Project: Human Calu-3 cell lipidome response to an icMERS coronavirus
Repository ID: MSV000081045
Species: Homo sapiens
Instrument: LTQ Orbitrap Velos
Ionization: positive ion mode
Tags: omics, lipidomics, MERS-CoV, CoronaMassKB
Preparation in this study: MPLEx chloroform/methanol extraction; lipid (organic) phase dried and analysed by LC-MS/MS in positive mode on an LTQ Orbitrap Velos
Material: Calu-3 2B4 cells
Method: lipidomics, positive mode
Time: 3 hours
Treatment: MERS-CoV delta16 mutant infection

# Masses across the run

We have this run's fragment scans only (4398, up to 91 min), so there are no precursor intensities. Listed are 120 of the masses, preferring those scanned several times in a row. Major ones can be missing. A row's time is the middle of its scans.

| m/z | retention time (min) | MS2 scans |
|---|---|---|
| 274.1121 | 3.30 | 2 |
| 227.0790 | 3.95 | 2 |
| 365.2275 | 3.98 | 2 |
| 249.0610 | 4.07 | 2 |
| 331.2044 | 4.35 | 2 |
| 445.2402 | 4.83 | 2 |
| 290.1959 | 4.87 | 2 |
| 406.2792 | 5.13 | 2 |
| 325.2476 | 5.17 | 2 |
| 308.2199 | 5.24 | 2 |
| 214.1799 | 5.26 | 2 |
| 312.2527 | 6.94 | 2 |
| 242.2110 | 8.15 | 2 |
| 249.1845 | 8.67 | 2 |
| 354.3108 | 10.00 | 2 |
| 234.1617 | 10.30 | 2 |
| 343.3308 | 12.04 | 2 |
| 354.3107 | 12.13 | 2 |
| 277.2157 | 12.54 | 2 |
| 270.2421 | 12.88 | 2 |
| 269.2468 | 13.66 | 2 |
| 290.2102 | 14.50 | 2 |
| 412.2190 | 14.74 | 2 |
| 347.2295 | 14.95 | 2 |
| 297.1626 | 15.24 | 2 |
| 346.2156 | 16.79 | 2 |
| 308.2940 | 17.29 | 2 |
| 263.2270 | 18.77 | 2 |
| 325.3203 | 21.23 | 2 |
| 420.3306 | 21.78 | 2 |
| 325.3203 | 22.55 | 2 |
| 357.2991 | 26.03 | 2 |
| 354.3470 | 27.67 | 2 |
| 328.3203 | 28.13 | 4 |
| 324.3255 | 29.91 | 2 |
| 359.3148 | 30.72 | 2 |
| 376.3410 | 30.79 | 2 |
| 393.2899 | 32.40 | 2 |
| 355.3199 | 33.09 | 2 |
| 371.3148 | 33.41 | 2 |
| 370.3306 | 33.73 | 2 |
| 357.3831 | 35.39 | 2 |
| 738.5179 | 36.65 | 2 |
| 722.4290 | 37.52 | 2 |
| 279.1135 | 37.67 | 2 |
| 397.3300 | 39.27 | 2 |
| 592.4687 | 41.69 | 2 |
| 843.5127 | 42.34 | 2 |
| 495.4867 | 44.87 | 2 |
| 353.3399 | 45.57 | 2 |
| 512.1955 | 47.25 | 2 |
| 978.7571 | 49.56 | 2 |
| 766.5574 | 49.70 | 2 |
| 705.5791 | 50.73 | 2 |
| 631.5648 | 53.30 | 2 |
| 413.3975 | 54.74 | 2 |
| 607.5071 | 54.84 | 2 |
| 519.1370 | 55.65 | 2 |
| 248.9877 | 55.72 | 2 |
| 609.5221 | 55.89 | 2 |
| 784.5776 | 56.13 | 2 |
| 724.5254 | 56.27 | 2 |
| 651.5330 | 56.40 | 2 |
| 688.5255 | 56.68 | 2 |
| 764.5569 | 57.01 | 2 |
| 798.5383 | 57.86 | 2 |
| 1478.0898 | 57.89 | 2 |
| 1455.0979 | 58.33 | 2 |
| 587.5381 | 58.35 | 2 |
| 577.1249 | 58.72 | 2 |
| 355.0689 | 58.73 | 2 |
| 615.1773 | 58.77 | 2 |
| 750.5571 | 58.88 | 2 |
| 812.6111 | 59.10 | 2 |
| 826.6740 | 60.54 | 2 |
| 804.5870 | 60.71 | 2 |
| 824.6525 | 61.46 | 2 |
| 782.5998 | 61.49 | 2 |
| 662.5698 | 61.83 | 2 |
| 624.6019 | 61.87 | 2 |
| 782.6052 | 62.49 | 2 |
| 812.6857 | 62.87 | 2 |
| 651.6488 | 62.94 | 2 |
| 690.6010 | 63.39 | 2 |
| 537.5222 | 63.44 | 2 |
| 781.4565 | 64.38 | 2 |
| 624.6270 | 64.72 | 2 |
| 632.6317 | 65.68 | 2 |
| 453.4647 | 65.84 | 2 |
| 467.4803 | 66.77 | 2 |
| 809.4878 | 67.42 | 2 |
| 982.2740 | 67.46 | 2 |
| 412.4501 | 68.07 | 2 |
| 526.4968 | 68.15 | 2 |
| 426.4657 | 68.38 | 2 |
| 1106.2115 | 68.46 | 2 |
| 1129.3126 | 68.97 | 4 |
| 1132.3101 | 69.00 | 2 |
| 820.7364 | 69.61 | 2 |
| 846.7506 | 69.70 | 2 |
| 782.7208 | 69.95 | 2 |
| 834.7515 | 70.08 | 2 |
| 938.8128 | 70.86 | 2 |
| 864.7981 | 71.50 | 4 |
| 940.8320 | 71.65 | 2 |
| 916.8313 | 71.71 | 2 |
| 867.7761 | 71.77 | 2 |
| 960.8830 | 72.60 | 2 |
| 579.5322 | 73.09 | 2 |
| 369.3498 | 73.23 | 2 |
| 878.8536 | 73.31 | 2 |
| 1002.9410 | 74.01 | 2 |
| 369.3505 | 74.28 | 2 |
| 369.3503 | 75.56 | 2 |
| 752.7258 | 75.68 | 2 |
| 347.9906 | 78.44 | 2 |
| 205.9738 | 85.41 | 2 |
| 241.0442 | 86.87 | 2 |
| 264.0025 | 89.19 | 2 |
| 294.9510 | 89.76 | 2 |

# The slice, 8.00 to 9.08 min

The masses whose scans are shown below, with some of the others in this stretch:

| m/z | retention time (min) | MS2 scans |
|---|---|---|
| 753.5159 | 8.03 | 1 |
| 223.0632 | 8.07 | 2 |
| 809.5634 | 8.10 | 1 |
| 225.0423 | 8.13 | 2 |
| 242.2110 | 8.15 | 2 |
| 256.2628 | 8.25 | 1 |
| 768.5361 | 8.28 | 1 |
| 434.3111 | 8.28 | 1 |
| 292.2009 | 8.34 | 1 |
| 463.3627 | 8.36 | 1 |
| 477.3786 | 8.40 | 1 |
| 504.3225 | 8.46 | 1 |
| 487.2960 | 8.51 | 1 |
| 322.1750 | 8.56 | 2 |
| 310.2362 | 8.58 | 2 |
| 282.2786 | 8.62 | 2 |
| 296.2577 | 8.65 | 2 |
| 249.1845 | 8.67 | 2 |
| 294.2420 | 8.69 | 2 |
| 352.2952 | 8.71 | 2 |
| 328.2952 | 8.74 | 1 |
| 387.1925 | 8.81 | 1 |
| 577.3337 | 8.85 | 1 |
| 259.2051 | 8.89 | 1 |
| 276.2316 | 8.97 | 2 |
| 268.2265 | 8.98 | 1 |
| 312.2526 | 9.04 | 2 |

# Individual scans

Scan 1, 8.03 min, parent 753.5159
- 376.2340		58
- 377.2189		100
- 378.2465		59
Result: Tentative formulas, best first: C41H74N2O8P+ 0.30.

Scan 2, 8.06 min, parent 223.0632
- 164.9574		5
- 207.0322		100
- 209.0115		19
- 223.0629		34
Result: Reads as siloxane background ion. Confidence 0.95.

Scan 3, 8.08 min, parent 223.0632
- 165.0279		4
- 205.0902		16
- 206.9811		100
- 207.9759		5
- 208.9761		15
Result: Reads as siloxane background ion. This scan alone may not settle the call. Confidence 0.93.

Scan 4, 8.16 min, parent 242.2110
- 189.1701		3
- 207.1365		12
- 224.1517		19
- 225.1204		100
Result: Tentative composition C14H28NO2+. Some main peaks are unassigned, so the spectrum may be mixed.

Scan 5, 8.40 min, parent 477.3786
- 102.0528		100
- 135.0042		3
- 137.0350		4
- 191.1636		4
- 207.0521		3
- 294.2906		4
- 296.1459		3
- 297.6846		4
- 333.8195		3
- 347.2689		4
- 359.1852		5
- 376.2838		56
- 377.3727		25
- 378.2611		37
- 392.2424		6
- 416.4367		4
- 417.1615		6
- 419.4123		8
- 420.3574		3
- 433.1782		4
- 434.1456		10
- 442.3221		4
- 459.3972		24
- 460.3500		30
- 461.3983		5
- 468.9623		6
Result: Tentative formulas, best first: C27H49N4O3+ 0.77. If right, neutral C27H48N4O3, [M+H]+. Assuming C27H49N4O3+: fragments: 376.2838 C23H38NO3+, 294.2906 C18H36N3+, 191.1636 C10H23O3+.

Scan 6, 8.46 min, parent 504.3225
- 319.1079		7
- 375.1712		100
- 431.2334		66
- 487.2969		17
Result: Tentative composition C29H47NO4P+. Confidence 0.59.
Chance of each structure for C29H43O4P [M+NH4]+:
CC(C)(C)c1cc2c(c(C(C)(C)C)c1)OP(=O)(O)Oc1c(cc(C(C)(C)C)cc1C(C)(C)C)C2 (0.47)
not listed (0.53)
Fragment ions:
319.1079 C17H20O4P+ (loss of C12H27N)
375.1712 C21H28O4P+ (loss of C8H19N)
431.2334 C25H36O4P+ (loss of C4H11N)
487.2969 C29H44O4P+ (loss of NH3)

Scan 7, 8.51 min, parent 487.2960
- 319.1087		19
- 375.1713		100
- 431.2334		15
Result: Tentatively CC(C)(C)c1cc2c(c(C(C)(C)C)c1)OP(=O)(O)Oc1c(cc(C(C)(C)C)cc1C(C)(C)C)C2 (C29H43O4P, [M+H]+). Confidence 0.53. Class: Organic phosphoric acids and derivatives.
Chance of each structure for C29H43O4P [M+H]+:
CC(C)(C)c1cc2c(c(C(C)(C)C)c1)OP(=O)(O)Oc1c(cc(C(C)(C)C)cc1C(C)(C)C)C2 (0.53)
CC(C)(C)c1ccc2c(C(C)(C)C)c1Cc1c(C(C)(C)C)ccc(c1C(C)(C)C)OP(=O)(O)O2 (0.04)
COP1(=O)Oc2c(cc(C(C)(C)C)cc2C(C)(C)C)-c2cc(C(C)(C)C)cc(C(C)(C)C)c2O1 (0.04)
CC(C)(C)c1cc2c(c(C(C)(C)C)c1)Cc1c(cc(C(C)(C)C)cc1C(C)(C)C)OP(=O)(O)O2 (0.04)
not listed (0.35)
Fragment ions:
319.1087 C17H20O4P+ (loss of C12H24)
375.1713 C21H28O4P+ (loss of C8H16)
431.2334 C25H36O4P+ (loss of C4H8)

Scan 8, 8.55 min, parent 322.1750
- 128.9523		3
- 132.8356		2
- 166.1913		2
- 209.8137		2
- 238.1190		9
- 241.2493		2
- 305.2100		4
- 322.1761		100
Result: Tentative composition C16H24N3O4+.

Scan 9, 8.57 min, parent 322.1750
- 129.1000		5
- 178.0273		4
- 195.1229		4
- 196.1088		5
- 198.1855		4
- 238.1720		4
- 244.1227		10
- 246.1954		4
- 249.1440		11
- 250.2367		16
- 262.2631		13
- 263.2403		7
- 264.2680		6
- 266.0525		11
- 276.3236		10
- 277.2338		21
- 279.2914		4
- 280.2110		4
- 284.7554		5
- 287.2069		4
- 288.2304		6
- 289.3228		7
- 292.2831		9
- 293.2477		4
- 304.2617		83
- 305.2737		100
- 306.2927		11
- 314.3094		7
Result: Tentative composition C16H24N3O4+. This scan alone may not settle the call.

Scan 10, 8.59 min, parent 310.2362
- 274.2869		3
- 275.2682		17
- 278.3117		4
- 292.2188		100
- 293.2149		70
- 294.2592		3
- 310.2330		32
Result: The ion is C18H32NO3+. This scan alone may not settle the call. Some main peaks are unassigned, so the spectrum may be mixed.

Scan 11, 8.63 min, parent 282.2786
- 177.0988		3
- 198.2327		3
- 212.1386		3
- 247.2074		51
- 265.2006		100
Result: Tentative composition C18H36NO+. Some main peaks are unassigned, so the spectrum may be mixed.

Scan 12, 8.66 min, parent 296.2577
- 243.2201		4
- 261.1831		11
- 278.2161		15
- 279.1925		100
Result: The ion is C18H34NO2+. This scan alone may not settle the call. Some main peaks are unassigned, so the spectrum may be mixed.

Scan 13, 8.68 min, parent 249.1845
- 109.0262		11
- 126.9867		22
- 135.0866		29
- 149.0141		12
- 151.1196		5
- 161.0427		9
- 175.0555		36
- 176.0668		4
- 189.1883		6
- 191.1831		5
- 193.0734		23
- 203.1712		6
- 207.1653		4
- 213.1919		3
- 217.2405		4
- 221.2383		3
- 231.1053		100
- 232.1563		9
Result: The ion is C16H25O2+. This scan alone may not settle the call. Some main peaks are unassigned, so the spectrum may be mixed.

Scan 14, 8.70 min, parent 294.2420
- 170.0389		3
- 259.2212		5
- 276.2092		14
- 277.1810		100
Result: Tentative composition C18H32NO2+. Some main peaks are unassigned, so the spectrum may be mixed.

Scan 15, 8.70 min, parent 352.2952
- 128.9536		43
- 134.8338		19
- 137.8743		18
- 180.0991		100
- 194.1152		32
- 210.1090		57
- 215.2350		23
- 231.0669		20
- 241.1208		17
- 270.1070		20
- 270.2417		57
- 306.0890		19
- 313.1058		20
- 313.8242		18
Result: Tentative composition C20H38N3O2+. This scan alone may not settle the call.

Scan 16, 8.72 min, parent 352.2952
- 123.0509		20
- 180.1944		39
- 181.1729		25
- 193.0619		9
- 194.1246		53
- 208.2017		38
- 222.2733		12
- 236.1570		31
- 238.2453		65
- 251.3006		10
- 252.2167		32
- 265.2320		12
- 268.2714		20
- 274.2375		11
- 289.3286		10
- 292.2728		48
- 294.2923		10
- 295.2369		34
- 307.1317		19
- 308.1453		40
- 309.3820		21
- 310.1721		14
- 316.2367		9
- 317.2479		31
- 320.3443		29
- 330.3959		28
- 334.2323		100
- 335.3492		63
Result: Tentative composition C20H38N3O2+. This scan alone may not settle the call.

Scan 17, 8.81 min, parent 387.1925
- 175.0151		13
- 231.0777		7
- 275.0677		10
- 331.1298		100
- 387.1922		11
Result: Precursor loses C4H8 to 331.1298. Tentative formulas, best first: C19H32O6P+ 0.17.

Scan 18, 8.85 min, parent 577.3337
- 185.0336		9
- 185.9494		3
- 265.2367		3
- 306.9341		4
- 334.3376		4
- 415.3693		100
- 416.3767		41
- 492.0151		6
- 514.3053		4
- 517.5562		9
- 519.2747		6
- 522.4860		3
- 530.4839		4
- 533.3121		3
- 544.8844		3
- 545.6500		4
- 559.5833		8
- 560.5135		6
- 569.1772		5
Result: The ion is C30H50NaO9+. This scan alone may not settle the call.

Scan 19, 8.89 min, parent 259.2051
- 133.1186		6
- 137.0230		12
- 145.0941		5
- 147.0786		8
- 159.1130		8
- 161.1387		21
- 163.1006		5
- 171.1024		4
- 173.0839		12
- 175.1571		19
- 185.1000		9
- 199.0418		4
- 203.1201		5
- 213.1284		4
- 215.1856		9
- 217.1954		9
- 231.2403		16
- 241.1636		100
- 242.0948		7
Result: Tentative composition C18H27O+. This scan alone may not settle the call. Some main peaks are unassigned, so the spectrum may be mixed.

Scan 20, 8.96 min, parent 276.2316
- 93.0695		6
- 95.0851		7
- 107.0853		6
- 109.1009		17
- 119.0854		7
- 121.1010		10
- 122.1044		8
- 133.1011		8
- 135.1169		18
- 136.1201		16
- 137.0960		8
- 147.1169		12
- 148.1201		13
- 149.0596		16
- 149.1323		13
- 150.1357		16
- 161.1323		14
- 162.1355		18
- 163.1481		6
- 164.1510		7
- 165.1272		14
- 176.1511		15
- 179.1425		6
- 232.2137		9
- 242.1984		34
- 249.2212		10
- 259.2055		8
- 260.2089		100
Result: The ion is C18H30NO+. This scan alone may not settle the call. Some main peaks are unassigned, so the spectrum may be mixed.

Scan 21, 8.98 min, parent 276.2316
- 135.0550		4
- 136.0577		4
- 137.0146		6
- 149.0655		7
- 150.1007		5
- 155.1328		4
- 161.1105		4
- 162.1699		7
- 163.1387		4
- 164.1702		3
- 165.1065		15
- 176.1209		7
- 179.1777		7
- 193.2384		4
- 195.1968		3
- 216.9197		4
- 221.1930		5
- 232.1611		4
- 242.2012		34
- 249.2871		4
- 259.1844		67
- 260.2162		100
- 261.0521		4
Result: The ion is C18H30NO+. This scan alone may not settle the call. Some main peaks are unassigned, so the spectrum may be mixed.

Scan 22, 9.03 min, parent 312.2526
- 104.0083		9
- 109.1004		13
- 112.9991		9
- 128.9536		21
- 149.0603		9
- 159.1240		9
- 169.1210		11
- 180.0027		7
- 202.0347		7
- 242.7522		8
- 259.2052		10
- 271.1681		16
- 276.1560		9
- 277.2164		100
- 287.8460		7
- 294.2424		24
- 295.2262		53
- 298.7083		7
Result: The ion is C18H34NO3+. This scan alone may not settle the call. Confidence 0.98.
Fragment ions:
109.1004 C8H13+
149.0603 C9H9O2+
169.1210 C10H17O2+ (loss of C8H17NO)
259.2052 C18H27O+ (loss of 2 H2O + NH3)
277.2164 C18H29O2+ (loss of H2O + NH3)
294.2424 C18H32NO2+ (loss of H2O)
295.2262 C18H31O3+ (loss of NH3)

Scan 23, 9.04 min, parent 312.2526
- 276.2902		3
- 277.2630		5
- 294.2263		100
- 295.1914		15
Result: The ion is C18H34NO3+. This scan alone may not settle the call. Some main peaks are unassigned, so the spectrum may be mixed.

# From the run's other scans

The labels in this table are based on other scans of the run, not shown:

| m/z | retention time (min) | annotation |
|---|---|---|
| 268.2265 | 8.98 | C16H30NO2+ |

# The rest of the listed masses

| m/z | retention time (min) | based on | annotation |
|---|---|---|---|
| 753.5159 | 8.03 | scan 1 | unassigned |
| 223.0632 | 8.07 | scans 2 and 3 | probably a siloxane background ion |
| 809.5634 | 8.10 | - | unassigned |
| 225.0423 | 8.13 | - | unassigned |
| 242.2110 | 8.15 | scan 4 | tentatively C14H28NO2+ (the spectrum may be mixed) |
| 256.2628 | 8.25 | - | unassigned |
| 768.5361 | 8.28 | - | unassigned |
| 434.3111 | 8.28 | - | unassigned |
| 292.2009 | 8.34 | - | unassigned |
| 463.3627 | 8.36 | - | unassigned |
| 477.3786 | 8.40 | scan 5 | unassigned |
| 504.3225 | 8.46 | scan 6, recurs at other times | tentatively C29H47NO4P+ (perhaps background, or a peak's tail) |
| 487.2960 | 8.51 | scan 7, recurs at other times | tentatively CC(C)(C)c1cc2c(c(C(C)(C)C)c1)OP(=O)(O)Oc1c(cc(C(C)(C)C)cc1C(C)(C)C)C2, C29H43O4P [M+H]+, usually a lab contaminant (perhaps background, or a peak's tail) |
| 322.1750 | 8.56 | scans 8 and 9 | tentatively C16H24N3O4+ |
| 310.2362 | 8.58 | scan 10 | probably C18H32NO3+ (the spectrum may be mixed) |
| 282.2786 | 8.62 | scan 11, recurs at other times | tentatively C18H36NO+ (the spectrum may be mixed) (perhaps background, or a peak's tail) |
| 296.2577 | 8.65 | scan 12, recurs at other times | probably C18H34NO2+ (the spectrum may be mixed) (perhaps background, or a peak's tail) |
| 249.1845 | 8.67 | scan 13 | probably C16H25O2+ (the spectrum may be mixed) |
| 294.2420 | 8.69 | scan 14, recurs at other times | tentatively C18H32NO2+ (the spectrum may be mixed) (perhaps background, or a peak's tail) |
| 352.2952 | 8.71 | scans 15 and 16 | tentatively C20H38N3O2+ |
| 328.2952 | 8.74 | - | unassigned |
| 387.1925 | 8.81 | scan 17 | unassigned |
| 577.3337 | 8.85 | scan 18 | probably C30H50NaO9+ |
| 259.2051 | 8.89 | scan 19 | tentatively C18H27O+ (the spectrum may be mixed) |
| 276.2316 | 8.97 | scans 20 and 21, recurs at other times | probably C18H30NO+ (the spectrum may be mixed) (perhaps background, or a peak's tail) |
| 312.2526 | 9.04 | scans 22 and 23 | probably C18H34NO3+ |